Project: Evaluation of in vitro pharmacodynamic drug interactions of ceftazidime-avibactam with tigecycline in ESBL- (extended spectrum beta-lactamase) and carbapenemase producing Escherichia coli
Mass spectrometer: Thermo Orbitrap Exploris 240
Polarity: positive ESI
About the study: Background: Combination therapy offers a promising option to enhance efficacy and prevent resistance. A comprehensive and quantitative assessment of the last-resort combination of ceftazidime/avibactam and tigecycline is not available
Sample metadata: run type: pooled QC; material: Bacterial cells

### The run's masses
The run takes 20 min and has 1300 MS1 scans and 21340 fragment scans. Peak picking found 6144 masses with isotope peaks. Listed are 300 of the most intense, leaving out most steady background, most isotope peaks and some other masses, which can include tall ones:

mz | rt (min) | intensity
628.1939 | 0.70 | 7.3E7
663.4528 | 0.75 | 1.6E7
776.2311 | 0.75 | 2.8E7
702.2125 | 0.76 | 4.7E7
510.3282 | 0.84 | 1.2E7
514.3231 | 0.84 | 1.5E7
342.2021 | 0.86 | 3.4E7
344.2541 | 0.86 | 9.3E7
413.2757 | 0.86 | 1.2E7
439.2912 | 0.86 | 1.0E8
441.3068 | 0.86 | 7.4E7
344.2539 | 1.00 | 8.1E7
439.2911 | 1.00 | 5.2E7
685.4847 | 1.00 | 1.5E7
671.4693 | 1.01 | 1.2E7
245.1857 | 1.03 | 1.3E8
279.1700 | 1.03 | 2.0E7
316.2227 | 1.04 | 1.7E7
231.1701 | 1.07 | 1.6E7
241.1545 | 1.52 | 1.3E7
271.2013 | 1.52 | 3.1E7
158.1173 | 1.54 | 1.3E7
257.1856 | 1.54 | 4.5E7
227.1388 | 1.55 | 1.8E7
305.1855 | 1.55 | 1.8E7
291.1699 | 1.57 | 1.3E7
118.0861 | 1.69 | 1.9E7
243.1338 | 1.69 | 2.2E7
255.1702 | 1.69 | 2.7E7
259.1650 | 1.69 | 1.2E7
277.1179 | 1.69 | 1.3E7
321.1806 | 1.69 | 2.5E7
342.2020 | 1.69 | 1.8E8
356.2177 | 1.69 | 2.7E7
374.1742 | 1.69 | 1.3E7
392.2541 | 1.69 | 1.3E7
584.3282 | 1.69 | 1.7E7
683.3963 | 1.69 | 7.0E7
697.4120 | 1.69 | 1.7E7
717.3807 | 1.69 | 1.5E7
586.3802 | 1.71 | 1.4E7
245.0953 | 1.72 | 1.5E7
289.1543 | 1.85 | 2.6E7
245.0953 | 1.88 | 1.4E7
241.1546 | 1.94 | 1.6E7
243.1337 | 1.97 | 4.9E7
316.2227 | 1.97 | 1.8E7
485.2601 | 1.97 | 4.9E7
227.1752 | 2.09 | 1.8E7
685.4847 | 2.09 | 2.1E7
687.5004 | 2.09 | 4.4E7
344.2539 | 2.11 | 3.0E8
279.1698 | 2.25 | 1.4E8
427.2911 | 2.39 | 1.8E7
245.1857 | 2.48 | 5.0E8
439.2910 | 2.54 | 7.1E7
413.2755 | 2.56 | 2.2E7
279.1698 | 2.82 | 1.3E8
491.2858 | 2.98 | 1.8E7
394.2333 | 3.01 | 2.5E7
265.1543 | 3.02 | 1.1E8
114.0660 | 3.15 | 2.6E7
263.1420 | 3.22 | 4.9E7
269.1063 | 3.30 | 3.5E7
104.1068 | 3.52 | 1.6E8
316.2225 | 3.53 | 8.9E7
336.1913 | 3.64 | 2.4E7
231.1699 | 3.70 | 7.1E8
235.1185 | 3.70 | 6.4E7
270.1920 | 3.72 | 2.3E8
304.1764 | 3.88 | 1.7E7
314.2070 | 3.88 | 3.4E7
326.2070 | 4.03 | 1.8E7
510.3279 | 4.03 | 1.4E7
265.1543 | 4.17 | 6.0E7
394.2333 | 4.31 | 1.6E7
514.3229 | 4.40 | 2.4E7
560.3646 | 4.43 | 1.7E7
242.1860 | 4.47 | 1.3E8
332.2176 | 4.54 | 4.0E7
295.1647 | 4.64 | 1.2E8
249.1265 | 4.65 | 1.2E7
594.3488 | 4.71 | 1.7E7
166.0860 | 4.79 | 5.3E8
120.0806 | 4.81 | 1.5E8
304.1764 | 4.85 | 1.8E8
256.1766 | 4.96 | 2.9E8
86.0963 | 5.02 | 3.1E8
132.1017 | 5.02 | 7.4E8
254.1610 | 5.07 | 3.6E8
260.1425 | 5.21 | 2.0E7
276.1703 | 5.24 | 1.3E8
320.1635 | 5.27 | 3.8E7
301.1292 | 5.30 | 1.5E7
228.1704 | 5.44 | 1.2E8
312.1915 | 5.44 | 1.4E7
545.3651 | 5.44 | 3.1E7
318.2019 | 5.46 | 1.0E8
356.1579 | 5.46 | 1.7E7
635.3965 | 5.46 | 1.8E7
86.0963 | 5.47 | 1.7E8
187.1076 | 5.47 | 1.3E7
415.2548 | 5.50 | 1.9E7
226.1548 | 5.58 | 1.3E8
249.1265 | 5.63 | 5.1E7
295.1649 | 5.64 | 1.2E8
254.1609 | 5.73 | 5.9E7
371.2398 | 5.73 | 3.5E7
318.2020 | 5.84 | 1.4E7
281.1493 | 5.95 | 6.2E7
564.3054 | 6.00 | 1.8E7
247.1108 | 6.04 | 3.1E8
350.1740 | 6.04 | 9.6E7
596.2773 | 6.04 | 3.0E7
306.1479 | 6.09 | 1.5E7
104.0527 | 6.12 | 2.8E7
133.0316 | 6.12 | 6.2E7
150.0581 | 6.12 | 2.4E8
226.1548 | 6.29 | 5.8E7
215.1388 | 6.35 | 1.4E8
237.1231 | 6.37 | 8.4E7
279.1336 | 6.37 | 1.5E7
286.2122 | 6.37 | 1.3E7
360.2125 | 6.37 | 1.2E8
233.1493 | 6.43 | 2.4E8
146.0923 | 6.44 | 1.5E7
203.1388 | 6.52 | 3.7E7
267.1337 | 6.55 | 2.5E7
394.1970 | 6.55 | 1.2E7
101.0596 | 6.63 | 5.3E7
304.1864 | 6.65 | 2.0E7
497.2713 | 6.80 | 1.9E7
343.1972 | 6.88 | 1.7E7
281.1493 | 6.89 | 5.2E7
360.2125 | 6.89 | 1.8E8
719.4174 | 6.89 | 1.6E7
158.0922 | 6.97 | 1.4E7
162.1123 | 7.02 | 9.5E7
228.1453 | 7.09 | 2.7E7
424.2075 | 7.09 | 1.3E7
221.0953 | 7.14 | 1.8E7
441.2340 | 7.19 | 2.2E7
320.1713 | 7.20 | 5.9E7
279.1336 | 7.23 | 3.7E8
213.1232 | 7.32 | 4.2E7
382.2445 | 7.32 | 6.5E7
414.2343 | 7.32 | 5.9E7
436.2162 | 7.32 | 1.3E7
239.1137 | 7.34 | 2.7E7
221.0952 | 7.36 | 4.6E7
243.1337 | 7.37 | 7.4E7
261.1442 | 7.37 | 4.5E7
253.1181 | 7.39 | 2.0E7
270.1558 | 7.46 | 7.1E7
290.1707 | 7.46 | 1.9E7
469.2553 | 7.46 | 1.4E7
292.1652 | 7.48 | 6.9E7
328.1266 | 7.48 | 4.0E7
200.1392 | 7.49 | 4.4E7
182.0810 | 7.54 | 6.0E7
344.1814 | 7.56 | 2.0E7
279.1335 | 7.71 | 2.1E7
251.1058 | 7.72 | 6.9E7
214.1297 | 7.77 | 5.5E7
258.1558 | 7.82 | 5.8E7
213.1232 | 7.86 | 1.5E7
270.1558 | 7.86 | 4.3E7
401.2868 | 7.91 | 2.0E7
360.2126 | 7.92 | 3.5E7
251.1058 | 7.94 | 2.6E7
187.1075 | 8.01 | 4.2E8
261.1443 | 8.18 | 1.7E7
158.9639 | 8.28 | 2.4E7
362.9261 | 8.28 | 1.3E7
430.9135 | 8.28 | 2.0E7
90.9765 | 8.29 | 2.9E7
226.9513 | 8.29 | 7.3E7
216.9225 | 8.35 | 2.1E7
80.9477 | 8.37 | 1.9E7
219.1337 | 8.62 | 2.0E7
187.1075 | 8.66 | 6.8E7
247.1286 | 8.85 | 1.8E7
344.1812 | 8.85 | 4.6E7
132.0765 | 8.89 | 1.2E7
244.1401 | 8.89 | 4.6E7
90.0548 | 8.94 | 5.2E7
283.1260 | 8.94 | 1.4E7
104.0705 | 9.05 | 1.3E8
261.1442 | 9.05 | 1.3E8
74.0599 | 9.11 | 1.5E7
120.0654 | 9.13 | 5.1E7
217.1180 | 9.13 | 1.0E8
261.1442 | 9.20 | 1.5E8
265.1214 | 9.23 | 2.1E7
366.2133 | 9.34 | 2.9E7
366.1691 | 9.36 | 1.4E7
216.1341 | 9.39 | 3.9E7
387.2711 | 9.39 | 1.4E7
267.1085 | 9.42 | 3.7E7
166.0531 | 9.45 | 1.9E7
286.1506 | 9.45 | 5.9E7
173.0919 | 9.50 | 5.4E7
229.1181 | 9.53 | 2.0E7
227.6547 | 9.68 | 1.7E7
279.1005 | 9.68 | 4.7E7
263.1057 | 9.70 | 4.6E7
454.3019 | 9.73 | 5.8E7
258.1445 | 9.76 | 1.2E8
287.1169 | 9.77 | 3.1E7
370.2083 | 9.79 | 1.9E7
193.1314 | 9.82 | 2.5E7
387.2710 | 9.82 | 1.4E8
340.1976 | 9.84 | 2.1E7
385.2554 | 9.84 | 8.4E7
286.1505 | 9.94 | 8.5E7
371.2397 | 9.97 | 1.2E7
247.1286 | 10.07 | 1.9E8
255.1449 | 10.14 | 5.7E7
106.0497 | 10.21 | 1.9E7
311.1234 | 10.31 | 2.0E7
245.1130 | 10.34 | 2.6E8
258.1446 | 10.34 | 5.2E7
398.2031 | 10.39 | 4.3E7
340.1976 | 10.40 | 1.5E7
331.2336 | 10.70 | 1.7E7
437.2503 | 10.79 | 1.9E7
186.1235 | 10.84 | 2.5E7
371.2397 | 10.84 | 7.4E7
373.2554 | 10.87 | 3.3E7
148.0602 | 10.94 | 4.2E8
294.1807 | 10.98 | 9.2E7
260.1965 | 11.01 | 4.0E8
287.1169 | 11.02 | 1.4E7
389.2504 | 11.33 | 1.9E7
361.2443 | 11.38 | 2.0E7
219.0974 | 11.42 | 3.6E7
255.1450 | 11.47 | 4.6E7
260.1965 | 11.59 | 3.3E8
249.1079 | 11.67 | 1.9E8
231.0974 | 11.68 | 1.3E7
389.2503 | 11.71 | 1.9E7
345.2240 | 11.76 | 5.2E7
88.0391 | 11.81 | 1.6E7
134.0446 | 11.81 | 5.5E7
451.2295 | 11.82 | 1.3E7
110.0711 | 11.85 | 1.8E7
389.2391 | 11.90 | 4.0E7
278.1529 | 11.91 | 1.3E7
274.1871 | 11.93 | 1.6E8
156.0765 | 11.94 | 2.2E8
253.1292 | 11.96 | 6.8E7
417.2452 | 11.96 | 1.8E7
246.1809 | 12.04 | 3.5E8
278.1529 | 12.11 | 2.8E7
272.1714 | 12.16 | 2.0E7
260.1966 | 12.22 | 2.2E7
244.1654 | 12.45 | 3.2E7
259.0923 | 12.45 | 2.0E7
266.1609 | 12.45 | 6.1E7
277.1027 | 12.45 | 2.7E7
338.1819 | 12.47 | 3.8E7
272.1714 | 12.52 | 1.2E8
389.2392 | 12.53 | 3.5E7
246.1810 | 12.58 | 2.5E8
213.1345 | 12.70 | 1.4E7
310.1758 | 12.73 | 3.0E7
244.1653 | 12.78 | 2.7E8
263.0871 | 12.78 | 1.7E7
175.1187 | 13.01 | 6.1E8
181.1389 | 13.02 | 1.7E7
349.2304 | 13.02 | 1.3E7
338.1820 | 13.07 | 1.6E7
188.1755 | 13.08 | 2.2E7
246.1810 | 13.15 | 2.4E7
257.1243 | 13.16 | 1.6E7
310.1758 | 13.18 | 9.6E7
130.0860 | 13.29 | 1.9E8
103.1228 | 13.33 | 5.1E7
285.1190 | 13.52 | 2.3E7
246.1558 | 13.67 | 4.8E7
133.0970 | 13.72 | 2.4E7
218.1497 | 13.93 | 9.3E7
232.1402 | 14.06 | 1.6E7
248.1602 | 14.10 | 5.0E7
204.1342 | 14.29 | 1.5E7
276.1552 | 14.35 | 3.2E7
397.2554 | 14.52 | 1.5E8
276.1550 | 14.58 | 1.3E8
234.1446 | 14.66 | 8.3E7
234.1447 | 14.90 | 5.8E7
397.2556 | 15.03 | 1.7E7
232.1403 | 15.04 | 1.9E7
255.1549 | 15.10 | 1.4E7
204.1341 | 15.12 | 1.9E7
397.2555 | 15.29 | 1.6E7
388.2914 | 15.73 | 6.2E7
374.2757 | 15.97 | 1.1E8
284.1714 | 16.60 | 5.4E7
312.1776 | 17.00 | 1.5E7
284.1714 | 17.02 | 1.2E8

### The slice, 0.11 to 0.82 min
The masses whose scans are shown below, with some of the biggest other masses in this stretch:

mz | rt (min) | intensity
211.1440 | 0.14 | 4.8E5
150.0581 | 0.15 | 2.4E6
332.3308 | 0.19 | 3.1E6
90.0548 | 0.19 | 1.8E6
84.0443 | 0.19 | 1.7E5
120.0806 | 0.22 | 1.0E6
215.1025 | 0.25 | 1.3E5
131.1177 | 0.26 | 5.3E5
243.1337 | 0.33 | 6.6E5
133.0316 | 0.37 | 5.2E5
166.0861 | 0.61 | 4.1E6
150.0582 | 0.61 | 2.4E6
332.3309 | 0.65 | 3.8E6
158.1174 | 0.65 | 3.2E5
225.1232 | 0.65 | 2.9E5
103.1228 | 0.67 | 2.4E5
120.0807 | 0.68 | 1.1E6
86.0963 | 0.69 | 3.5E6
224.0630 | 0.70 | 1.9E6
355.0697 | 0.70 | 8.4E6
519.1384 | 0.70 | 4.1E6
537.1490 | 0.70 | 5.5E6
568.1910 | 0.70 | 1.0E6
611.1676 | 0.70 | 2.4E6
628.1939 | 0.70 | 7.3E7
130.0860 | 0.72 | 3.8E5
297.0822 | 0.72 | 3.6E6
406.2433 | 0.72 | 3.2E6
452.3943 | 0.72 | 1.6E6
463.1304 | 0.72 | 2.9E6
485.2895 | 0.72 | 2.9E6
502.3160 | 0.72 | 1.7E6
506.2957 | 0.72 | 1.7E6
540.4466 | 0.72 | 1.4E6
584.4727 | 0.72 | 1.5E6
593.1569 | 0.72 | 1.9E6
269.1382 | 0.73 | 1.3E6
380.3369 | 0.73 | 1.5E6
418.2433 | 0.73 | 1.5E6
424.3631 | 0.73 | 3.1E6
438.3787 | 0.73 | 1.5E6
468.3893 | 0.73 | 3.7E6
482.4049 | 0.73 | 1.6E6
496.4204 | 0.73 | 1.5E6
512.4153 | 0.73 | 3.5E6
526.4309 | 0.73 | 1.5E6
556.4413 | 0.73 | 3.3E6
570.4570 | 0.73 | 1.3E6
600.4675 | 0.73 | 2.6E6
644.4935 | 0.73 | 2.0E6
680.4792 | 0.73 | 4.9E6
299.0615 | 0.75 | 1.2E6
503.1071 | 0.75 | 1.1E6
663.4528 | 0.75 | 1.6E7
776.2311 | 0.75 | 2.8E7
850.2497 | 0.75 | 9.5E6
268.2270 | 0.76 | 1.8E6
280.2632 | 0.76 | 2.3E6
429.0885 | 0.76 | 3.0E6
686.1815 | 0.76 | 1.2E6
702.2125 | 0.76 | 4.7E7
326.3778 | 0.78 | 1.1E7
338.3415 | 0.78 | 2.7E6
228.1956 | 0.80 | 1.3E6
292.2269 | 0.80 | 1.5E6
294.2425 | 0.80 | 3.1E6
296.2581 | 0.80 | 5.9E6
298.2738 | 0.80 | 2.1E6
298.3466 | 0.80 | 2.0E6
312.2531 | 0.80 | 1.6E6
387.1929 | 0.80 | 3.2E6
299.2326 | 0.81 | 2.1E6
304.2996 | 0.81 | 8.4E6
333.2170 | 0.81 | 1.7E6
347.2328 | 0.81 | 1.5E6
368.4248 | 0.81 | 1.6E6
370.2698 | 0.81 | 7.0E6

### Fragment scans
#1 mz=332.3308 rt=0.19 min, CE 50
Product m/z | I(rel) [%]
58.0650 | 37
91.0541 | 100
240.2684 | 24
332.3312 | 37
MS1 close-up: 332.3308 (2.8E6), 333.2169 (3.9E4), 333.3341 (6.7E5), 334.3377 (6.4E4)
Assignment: [M]+ of C23H42N: Benzyl-dimethyl-tetradecylammonium, CCCCCCCCCCCCCC[N+](C)(C)Cc1ccccc1, or an isomer much like it. (p = 0.97). Class: Benzene and substituted derivatives.
Peak formulas, by exact mass:
332.3312 = C23H42N+ (precursor)
240.2684 = C16H34N+ (C7H8 lost)
91.0541 = C7H7+
58.0650 = C3H8N+

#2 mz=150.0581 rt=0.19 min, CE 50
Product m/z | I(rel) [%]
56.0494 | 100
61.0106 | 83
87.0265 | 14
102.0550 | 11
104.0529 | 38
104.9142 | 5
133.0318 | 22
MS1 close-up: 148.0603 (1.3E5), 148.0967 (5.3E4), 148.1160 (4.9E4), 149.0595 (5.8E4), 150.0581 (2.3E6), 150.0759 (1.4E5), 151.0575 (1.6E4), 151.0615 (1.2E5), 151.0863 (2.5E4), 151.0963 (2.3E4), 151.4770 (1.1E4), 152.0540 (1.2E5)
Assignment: Neutral formula C5H11NO2S ([M+H]+); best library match Methionine, SMILES CSCCC(N)C(=O)O. Compound class: Organic acids and derivatives / Carboxylic acids and derivatives.
Peak formulas, by exact mass:
133.0318 = C5H9O2S+ (NH3 lost)
104.0529 = C4H10NS+ (CH2O2 lost)
102.0550 = C4H8NO2+ (CH4S lost)
87.0265 = C4H7S+ (CH5NO2 lost)
61.0106 = C2H5S+ (C3H7NO2 lost)
56.0494 = C3H6N+ (C2H6O2S lost)

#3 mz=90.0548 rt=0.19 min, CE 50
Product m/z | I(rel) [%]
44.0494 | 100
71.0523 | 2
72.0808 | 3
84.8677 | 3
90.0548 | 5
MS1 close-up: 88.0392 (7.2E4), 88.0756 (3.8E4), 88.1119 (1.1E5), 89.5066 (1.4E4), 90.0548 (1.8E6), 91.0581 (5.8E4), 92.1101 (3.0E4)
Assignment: Ion formula C3H8NO2+; adduct and structure open. (p = 1.00).
Structure candidates for C3H7NO2 [M+H]+, most likely first:
Alanine, CC(N)C(=O)O: 0.05
Sarcosine, CNCC(=O)O: 0.04
beta-Alanine, NCCC(=O)O: 0.03
not listed: 0.88
Peak formulas, by exact mass:
90.0548 = C3H8NO2+ (precursor)
44.0494 = C2H6N+ (CH2O2 lost)

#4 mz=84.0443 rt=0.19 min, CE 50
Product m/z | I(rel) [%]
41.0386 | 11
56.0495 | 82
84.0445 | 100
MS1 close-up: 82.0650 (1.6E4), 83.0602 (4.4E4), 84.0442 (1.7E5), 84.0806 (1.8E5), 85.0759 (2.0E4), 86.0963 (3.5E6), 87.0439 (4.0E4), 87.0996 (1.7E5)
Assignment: Ion formula C4H6NO+; adduct and structure open. Possibly formed in the source. (p = 1.00).
Peak formulas, by exact mass:
84.0445 = C4H6NO+ (precursor)
56.0495 = C3H6N+ (CO lost)
41.0386 = C3H5+ (HNCO lost)

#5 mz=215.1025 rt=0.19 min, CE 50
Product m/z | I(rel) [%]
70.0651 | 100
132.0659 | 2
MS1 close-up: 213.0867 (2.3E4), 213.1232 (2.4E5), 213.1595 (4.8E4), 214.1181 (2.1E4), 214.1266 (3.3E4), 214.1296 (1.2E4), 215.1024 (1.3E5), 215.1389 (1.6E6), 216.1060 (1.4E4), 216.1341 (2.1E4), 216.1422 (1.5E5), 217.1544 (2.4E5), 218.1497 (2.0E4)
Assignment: Ion formula C9H15N2O4+; adduct and structure open. (p = 0.98). Class: Carboxylic acids and derivatives.
Peak formulas, by exact mass:
70.0651 = C4H8N+

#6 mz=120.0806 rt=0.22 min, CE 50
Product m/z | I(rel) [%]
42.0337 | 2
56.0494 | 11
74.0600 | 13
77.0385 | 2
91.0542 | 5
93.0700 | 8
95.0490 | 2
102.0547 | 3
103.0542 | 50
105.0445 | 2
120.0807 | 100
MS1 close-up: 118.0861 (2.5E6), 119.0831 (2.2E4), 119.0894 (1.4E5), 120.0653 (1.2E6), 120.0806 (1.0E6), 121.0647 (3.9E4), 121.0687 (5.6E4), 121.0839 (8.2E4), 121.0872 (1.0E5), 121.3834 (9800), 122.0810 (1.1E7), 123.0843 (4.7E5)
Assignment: Ion formula C8H10N+; adduct and structure open. Possibly formed in the source. (p = 1.00).
Peak formulas, by exact mass:
120.0807 = C8H10N+ (precursor)
103.0542 = C8H7+ (NH3 lost)
93.0700 = C7H9+ (HCN lost)
91.0542 = C7H7+ (CH3N lost)
56.0494 = C3H6N+ (C5H4 lost)

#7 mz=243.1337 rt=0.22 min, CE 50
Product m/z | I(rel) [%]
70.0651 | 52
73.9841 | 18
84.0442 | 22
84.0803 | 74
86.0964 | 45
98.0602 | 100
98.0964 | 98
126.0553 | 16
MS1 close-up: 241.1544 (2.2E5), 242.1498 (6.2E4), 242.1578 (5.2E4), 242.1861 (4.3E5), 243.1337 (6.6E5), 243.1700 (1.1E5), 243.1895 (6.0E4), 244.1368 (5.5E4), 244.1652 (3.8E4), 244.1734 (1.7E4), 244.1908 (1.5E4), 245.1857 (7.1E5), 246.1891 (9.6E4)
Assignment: Ion formula C11H19N2O4+; adduct and structure open. (p = 0.99).
Peak formulas, by exact mass:
126.0553 = C6H8NO2+
98.0964 = C6H12N+
98.0602 = C5H8NO+
86.0964 = C5H12N+
84.0803 = C5H10N+
84.0442 = C4H6NO+
70.0651 = C4H8N+

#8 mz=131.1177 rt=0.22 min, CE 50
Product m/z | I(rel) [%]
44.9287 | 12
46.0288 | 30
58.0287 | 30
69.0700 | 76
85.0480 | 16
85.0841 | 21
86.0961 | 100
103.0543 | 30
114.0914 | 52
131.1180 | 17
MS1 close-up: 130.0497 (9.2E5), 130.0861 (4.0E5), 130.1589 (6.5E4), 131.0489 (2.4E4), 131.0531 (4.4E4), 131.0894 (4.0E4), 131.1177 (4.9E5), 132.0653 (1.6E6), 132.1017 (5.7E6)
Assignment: C6H15N2O+; most likely C6H14N2O as [M+H]+. No structure assigned. (p = 0.97). Class: Carboxylic acids and derivatives.
Structure candidates for C6H14N2O [M+H]+, most likely first:
N-(5-aminopentyl)formamide, NCCCCCNC=O: 0.45
not listed: 0.55
Peak formulas, by exact mass:
131.1180 = C6H15N2O+ (precursor)
114.0914 = C6H12NO+ (NH3 lost)
86.0961 = C5H12N+ (CH3NO lost)
69.0700 = C5H9+ (CH6N2O lost)
58.0287 = C2H4NO+ (C4H11N lost)
46.0288 = CH4NO+ (C5H11N lost)

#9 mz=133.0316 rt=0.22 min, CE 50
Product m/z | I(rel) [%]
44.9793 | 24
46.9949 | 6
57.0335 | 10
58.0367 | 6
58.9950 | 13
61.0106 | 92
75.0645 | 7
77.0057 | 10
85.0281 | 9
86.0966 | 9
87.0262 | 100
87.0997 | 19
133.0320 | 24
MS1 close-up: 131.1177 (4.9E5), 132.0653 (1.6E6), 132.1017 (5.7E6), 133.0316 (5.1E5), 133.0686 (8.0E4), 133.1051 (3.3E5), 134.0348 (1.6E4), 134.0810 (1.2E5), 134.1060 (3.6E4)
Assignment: Ion formula C5H9O2S+; adduct and structure open. (p = 1.00).
Peak formulas, by exact mass:
133.0320 = C5H9O2S+ (precursor)
87.0262 = C4H7S+ (CH2O2 lost)
85.0281 = C4H5O2+ (CH4S lost)
77.0057 = C2H5OS+ (C3H4O lost)
61.0106 = C2H5S+ (C3H4O2 lost)
58.9950 = C2H3S+ (C3H6O2 lost)
57.0335 = C3H5O+ (C2H4OS lost)
46.9949 = CH3S+ (C4H6O2 lost)
44.9793 = CHS+ (C4H8O2 lost)

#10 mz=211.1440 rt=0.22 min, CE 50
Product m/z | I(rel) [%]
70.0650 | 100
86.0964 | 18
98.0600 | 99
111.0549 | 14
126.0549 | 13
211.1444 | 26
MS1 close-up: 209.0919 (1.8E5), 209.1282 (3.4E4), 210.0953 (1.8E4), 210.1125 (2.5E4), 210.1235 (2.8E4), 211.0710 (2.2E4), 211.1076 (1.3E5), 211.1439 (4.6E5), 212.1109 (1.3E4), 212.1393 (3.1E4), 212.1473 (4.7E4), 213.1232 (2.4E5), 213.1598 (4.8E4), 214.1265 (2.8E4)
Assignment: Ion formula C11H19N2O2+; adduct and structure open. (p = 1.00). Class: Carboxylic acids and derivatives.
Peak formulas, by exact mass:
211.1444 = C11H19N2O2+ (precursor)
126.0549 = C6H8NO2+ (C5H11N lost)
111.0549 = C5H7N2O+
98.0600 = C5H8NO+
86.0964 = C5H12N+
70.0650 = C4H8N+

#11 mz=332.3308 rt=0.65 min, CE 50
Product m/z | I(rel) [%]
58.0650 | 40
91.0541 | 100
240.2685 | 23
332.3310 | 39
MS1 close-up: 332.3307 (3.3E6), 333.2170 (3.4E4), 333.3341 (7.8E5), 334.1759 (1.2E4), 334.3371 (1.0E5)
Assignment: [M]+ of C23H42N: Benzyl-dimethyl-tetradecylammonium, CCCCCCCCCCCCCC[N+](C)(C)Cc1ccccc1, or an isomer much like it. (p = 0.97). Class: Benzene and substituted derivatives.
Peak formulas, by exact mass:
332.3310 = C23H42N+ (precursor)
240.2685 = C16H34N+ (C7H8 lost)
91.0541 = C7H7+
58.0650 = C3H8N+

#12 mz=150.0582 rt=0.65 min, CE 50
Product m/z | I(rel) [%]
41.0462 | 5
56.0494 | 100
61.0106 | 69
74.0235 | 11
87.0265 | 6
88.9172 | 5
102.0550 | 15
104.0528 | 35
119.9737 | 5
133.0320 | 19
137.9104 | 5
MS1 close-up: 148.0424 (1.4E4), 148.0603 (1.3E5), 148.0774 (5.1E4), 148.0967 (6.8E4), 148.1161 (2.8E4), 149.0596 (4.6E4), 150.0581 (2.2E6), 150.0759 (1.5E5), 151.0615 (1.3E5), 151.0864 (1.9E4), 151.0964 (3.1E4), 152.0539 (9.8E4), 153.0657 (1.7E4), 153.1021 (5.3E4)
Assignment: Methionine, C5H11NO2S, [M+H]+, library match (level 2). SMILES CSCCC(N)C(=O)O. Class: Carboxylic acids and derivatives.
Peak formulas, by exact mass:
133.0320 = C5H9O2S+ (NH3 lost)
104.0528 = C4H10NS+ (CH2O2 lost)
102.0550 = C4H8NO2+ (CH4S lost)
87.0265 = C4H7S+ (CH5NO2 lost)
74.0235 = C2H4NO2+ (C3H8S lost)
61.0106 = C2H5S+ (C3H7NO2 lost)
56.0494 = C3H6N+ (C2H6O2S lost)

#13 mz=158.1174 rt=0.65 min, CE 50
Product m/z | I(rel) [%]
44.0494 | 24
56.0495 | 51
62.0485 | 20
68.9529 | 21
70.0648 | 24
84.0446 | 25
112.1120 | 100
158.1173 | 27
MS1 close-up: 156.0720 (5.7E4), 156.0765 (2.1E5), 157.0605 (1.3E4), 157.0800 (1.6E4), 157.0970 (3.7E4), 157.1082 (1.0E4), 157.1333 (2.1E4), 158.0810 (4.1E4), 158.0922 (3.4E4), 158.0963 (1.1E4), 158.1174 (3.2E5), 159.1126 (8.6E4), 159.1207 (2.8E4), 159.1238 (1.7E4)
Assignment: C8H16NO2+; most likely C8H15NO2 as [M+H]+. No structure assigned. (p = 0.82). Class: Carboxylic acids and derivatives.
Structure candidates for C8H15NO2 [M+H]+, most likely first:
2-(ethenylamino)-4-methylpentanoic acid, C=CNC(CC(C)C)C(=O)O: 0.15
2-methyl-4-(2-methylpropyl)-1,3-oxazolidin-5-one, CC(C)CC1NC(C)OC1=O: 0.09
2-(pentylideneamino)propanoic acid, CCCCC=NC(C)C(=O)O: 0.06
C=CNC(C(=O)O)C(C)CC (in silico): 0.05
not listed: 0.65
Peak formulas, by exact mass:
158.1173 = C8H16NO2+ (precursor)
112.1120 = C7H14N+ (CH2O2 lost)
84.0446 = C4H6NO+ (C4H10O lost)
70.0648 = C4H8N+ (C4H8O2 lost)
56.0495 = C3H6N+
44.0494 = C2H6N+

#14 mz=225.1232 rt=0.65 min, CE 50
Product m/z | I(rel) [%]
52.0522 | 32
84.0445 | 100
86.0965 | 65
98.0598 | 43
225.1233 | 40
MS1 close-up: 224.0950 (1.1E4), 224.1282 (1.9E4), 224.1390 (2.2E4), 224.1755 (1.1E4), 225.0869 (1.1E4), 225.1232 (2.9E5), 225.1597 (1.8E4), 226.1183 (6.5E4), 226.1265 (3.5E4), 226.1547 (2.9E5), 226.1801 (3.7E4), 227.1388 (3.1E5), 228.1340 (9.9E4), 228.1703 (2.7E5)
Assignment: Ion formula C11H17N2O3+; adduct and structure open. (p = 0.98).
Structure candidates for C11H18N2O4 [M+H-H2O]+, most likely first:
Pyroglutamylleucine, CC(C)CC(NC(=O)C1CCC(=O)N1)C(=O)O: 0.15
not listed: 0.85
Peak formulas, by exact mass:
225.1233 = C11H17N2O3+ (precursor)
98.0598 = C5H8NO+
86.0965 = C5H12N+
84.0445 = C4H6NO+

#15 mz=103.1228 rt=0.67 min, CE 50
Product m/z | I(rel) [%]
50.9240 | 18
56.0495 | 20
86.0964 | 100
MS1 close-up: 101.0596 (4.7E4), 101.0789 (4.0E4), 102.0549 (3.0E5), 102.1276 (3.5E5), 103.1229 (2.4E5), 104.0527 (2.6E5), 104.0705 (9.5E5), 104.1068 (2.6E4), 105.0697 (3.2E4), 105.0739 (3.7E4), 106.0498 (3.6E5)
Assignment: C5H15N2+; most likely C5H14N2 as [M+H]+. No structure assigned. (p = 0.96). Class: Organonitrogen compounds.
Structure candidates for C5H14N2 [M+H]+, most likely first:
Cadaverine, NCCCCCN: 0.37
N-Isopropylethylenediamine, CC(C)NCCN: 0.06
Dimethylaminopropylamine, CN(C)CCCN: 0.06
not listed: 0.51
Peak formulas, by exact mass:
86.0964 = C5H12N+ (NH3 lost)
56.0495 = C3H6N+

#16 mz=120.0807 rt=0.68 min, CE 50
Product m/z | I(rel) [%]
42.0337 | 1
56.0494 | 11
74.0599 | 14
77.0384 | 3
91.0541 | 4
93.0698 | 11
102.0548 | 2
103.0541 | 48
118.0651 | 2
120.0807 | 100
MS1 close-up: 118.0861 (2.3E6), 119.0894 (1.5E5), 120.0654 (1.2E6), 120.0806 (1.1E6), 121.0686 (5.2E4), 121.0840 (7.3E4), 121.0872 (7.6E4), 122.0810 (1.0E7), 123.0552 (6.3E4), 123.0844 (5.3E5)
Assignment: Ion formula C8H10N+; adduct and structure open. Possibly formed in the source. (p = 1.00).
Peak formulas, by exact mass:
120.0807 = C8H10N+ (precursor)
103.0541 = C8H7+ (NH3 lost)
93.0698 = C7H9+ (HCN lost)
91.0541 = C7H7+ (CH3N lost)
77.0384 = C6H5+ (C2H5N lost)
56.0494 = C3H6N+ (C5H4 lost)

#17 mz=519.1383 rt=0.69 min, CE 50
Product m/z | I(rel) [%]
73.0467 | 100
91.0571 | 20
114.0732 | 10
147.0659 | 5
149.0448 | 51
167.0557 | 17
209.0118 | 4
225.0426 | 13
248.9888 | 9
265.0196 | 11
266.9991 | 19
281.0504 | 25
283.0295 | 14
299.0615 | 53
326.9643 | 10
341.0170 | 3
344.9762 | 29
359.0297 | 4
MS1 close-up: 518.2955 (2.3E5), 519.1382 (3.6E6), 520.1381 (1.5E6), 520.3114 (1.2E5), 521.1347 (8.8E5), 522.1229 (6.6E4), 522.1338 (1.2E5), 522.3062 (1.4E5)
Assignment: Fragments with one fitting formula: 167.0557 C6H7N4O2+, 149.0448 C5H9O5+. No confident formula. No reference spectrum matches.

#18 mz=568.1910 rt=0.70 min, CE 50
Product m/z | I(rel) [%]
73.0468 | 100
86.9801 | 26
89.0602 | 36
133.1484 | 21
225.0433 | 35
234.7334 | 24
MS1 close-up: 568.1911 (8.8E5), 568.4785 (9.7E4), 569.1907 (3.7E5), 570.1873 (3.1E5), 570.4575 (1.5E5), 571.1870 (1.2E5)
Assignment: Reads as siloxane background ion. A better scan would help confirm this. (p = 0.93)

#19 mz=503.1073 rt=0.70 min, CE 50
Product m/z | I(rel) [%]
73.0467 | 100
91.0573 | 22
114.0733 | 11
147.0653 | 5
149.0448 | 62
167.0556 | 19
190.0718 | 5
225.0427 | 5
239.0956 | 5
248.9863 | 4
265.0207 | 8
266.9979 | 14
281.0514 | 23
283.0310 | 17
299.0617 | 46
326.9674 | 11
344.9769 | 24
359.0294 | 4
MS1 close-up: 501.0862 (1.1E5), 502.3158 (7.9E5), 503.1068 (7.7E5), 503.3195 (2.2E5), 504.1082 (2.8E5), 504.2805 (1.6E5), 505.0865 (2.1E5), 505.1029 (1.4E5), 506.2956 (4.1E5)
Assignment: Fragments with one fitting formula: 149.0448 C5H9O5+, 147.0653 C6H11O4+. No confident formula. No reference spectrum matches.

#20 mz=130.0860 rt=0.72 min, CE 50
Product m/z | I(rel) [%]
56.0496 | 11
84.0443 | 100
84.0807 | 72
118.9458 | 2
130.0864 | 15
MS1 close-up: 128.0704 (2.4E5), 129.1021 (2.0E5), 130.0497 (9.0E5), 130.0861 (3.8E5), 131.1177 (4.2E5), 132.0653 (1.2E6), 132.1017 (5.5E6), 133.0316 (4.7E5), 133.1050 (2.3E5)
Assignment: Ion formula C6H12NO2+; adduct and structure open. (p = 1.00). Class: Carboxylic acids and derivatives. Possibly formed in the source.
Peak formulas, by exact mass:
130.0864 = C6H12NO2+ (precursor)
84.0807 = C5H10N+ (CH2O2 lost)
84.0443 = C4H6NO+ (C2H6O lost)
56.0496 = C3H6N+ (C3H6O2 lost)

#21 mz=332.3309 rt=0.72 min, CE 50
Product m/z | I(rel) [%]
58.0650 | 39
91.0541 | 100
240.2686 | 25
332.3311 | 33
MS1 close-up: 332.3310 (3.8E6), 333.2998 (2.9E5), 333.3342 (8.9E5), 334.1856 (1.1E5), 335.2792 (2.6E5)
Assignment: [M]+ of C23H42N: Benzyl-dimethyl-tetradecylammonium, CCCCCCCCCCCCCC[N+](C)(C)Cc1ccccc1, or an isomer much like it. (p = 0.97). Class: Benzene and substituted derivatives.
Peak formulas, by exact mass:
332.3311 = C23H42N+ (precursor)
240.2686 = C16H34N+ (C7H8 lost)
91.0541 = C7H7+
58.0650 = C3H8N+

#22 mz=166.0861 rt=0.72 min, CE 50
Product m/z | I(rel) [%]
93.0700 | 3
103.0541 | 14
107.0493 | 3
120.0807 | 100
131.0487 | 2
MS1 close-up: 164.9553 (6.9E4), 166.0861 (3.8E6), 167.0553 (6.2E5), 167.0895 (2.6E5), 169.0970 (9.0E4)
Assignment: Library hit: Phenylalanine; C9H11NO2; [M+H]+; NC(Cc1ccccc1)C(=O)O. Belongs to Organic acids and derivatives / Carboxylic acids and derivatives.
Peak formulas, by exact mass:
131.0487 = C9H7O+ (H2O + NH3 lost)
120.0807 = C8H10N+ (CH2O2 lost)
107.0493 = C7H7O+ (C2H5NO lost)
103.0541 = C8H7+ (CH5NO2 lost)
93.0700 = C7H9+ (C2H3NO2 lost)

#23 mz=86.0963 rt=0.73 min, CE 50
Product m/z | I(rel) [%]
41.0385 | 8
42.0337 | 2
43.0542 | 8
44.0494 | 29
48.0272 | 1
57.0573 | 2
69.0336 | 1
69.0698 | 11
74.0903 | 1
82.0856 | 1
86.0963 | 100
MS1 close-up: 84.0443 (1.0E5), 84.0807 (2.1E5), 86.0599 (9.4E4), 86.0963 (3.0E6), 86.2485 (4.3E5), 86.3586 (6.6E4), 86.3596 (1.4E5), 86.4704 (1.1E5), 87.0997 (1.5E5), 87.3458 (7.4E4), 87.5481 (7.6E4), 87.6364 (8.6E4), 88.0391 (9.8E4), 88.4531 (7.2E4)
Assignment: Ion formula C5H12N+; adduct and structure open. Possibly formed in the source. (p = 1.00).
Peak formulas, by exact mass:
86.0963 = C5H12N+ (precursor)
69.0698 = C5H9+ (NH3 lost)
44.0494 = C2H6N+ (C3H6 lost)
43.0542 = C3H7+ (C2H5N lost)
42.0337 = C2H4N+ (C3H8 lost)
41.0385 = C3H5+ (C2H7N lost)

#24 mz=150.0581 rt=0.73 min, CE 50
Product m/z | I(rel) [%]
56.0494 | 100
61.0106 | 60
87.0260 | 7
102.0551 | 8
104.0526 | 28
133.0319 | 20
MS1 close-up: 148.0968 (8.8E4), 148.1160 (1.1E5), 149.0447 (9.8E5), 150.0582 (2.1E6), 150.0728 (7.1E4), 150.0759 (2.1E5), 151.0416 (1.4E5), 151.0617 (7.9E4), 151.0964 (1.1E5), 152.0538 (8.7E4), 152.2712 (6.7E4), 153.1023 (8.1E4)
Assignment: [M+H]+, C5H11NO2S, CSCCC(N)C(=O)O, Methionine [level 2] Isomers are not excluded. Compound class: Organic acids and derivatives > Carboxylic acids and derivatives.
Peak formulas, by exact mass:
133.0319 = C5H9O2S+ (NH3 lost)
104.0526 = C4H10NS+ (CH2O2 lost)
102.0551 = C4H8NO2+ (CH4S lost)
61.0106 = C2H5S+ (C3H7NO2 lost)
56.0494 = C3H6N+ (C2H6O2S lost)

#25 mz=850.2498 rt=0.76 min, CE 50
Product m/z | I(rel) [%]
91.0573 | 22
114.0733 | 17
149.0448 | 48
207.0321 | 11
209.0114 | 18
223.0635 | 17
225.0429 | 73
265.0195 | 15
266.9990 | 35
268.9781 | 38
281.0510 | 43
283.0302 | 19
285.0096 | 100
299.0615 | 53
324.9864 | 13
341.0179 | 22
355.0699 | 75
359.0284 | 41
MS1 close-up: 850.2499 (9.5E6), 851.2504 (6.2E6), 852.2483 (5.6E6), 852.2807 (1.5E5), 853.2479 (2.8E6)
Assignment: Fragments with one fitting formula: 149.0448 C5H9O5+. No confident formula. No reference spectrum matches.

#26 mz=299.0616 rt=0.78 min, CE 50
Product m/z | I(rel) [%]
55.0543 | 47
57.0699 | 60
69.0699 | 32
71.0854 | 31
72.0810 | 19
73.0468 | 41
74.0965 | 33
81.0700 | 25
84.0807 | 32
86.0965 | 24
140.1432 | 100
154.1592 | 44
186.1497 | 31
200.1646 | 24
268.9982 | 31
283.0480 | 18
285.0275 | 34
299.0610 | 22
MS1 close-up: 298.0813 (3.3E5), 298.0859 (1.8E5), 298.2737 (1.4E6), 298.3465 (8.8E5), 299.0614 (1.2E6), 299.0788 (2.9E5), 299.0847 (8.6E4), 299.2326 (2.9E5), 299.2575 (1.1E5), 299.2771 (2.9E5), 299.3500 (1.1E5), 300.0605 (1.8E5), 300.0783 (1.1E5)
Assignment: Fragments with one fitting formula: 86.0965 C5H12N+, 84.0807 C5H10N+, 81.0700 C6H9+, 74.0965 C4H12N+, 72.0810 C4H10N+, 71.0854 C5H11+, 69.0699 C5H9+, 57.0699 C4H9+, 55.0543 C4H7+. No confident formula. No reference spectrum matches.

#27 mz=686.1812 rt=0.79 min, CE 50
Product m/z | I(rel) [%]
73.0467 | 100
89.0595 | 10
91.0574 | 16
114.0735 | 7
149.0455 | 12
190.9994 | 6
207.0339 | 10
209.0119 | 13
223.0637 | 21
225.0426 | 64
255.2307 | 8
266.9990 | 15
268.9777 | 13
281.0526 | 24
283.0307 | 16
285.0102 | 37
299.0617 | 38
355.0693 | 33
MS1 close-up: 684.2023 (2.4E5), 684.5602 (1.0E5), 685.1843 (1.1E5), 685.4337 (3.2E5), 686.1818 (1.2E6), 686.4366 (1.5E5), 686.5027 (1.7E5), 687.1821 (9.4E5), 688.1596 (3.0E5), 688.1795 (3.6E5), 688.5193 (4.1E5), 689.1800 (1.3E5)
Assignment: Fragments with one fitting formula: 149.0455 C6H5N4O+, 89.0595 C4H9O2+. No confident formula. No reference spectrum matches.

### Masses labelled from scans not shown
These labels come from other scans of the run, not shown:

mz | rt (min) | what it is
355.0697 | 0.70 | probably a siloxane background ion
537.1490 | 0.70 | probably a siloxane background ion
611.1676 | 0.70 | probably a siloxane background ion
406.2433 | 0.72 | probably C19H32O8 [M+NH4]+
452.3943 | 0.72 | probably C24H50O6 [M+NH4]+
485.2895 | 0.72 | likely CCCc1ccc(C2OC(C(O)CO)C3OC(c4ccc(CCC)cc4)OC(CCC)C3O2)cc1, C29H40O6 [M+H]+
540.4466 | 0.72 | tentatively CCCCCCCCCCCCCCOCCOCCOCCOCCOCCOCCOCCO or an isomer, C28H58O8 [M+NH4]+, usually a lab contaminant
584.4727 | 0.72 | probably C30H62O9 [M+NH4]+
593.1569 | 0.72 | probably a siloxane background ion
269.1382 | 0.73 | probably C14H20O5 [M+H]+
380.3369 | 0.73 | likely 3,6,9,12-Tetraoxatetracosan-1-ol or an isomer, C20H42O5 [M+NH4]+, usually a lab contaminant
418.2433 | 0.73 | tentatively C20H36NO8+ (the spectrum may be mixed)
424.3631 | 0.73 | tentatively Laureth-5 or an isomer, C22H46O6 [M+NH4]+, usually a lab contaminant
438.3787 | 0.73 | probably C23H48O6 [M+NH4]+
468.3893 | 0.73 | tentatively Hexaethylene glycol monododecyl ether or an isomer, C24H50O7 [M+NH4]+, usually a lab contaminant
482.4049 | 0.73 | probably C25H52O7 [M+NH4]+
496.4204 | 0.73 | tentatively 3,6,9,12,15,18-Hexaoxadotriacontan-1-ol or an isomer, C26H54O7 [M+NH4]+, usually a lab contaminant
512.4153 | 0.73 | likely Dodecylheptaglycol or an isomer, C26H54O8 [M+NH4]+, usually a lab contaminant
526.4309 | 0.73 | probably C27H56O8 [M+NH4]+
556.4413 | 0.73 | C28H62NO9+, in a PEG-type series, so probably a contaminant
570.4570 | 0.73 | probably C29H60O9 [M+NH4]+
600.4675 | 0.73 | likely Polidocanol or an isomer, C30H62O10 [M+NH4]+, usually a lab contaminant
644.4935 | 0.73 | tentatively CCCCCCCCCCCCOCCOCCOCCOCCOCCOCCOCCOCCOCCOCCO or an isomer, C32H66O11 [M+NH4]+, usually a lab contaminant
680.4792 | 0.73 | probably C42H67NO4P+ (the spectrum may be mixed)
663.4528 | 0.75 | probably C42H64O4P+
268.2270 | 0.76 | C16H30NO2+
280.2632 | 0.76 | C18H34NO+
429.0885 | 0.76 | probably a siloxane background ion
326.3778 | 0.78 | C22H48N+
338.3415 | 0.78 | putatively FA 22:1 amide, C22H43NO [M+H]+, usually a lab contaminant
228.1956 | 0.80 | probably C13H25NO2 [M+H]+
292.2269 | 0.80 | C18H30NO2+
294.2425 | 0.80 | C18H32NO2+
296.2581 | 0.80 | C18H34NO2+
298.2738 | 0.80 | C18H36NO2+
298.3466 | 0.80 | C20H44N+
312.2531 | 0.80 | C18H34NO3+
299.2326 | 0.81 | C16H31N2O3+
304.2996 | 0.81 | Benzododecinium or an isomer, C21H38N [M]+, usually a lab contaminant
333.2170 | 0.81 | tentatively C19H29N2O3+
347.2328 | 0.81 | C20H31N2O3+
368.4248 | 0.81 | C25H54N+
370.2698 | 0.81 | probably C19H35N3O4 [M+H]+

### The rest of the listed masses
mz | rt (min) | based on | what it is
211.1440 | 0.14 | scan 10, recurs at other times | C11H19N2O2+ (perhaps background, or a peak's tail)
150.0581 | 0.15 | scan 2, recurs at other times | putatively Methionine, C5H11NO2S [M+H]+ (perhaps background, or a peak's tail)
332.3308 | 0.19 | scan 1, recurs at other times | Benzyl-dimethyl-tetradecylammonium or an isomer, C23H42N [M]+, usually a lab contaminant (perhaps background, or a peak's tail)
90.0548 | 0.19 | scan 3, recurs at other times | C3H8NO2+ (perhaps background, or a peak's tail)
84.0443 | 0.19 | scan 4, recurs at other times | C4H6NO+ (perhaps background, or a peak's tail)
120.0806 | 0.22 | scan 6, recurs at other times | C8H10N+ (perhaps background, or a peak's tail)
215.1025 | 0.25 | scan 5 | C9H15N2O4+
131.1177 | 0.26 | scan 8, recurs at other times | probably C6H14N2O [M+H]+ (perhaps background, or a peak's tail)
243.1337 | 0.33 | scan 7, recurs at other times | C11H19N2O4+ (perhaps background, or a peak's tail)
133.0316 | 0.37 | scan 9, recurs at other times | C5H9O2S+ (perhaps background, or a peak's tail)
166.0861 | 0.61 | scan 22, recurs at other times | putatively Phenylalanine, C9H11NO2 [M+H]+ (perhaps background, or a peak's tail)
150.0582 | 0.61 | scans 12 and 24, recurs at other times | putatively Methionine, C5H11NO2S [M+H]+ (perhaps background, or a peak's tail)
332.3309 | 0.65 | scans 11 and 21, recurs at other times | Benzyl-dimethyl-tetradecylammonium or an isomer, C23H42N [M]+, usually a lab contaminant (perhaps background, or a peak's tail)
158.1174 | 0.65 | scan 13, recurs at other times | probably C8H15NO2 [M+H]+ (perhaps background, or a peak's tail)
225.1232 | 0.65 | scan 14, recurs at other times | C11H17N2O3+ (perhaps background, or a peak's tail)
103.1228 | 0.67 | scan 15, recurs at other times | probably C5H14N2 [M+H]+ (perhaps background, or a peak's tail)
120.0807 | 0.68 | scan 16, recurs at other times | C8H10N+ (perhaps background, or a peak's tail)
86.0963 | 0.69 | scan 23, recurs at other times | C5H12N+ (perhaps background, or a peak's tail)
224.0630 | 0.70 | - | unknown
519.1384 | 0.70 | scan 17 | unknown
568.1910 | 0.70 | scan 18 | probably a siloxane background ion
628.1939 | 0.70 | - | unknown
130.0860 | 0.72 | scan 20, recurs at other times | C6H12NO2+ (perhaps background, or a peak's tail)
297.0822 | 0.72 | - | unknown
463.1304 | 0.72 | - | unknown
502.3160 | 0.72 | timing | probably [M+NH4]+ of the molecule that gives 485.2895 (C29H40O6)
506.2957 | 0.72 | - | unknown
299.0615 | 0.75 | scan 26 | unknown
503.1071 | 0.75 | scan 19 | unknown
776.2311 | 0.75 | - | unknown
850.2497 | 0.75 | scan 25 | unknown
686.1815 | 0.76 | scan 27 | unknown
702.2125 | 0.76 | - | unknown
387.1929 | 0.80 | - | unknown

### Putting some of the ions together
- At 0.72 min, 2 masses probably come from one molecule, likely CCCc1ccc(C2OC(C(O)CO)C3OC(c4ccc(CCC)cc4)OC(CCC)C3O2)cc1 (C29H40O6): 485.2895 [M+H]+ and 502.3160 [M+NH4]+.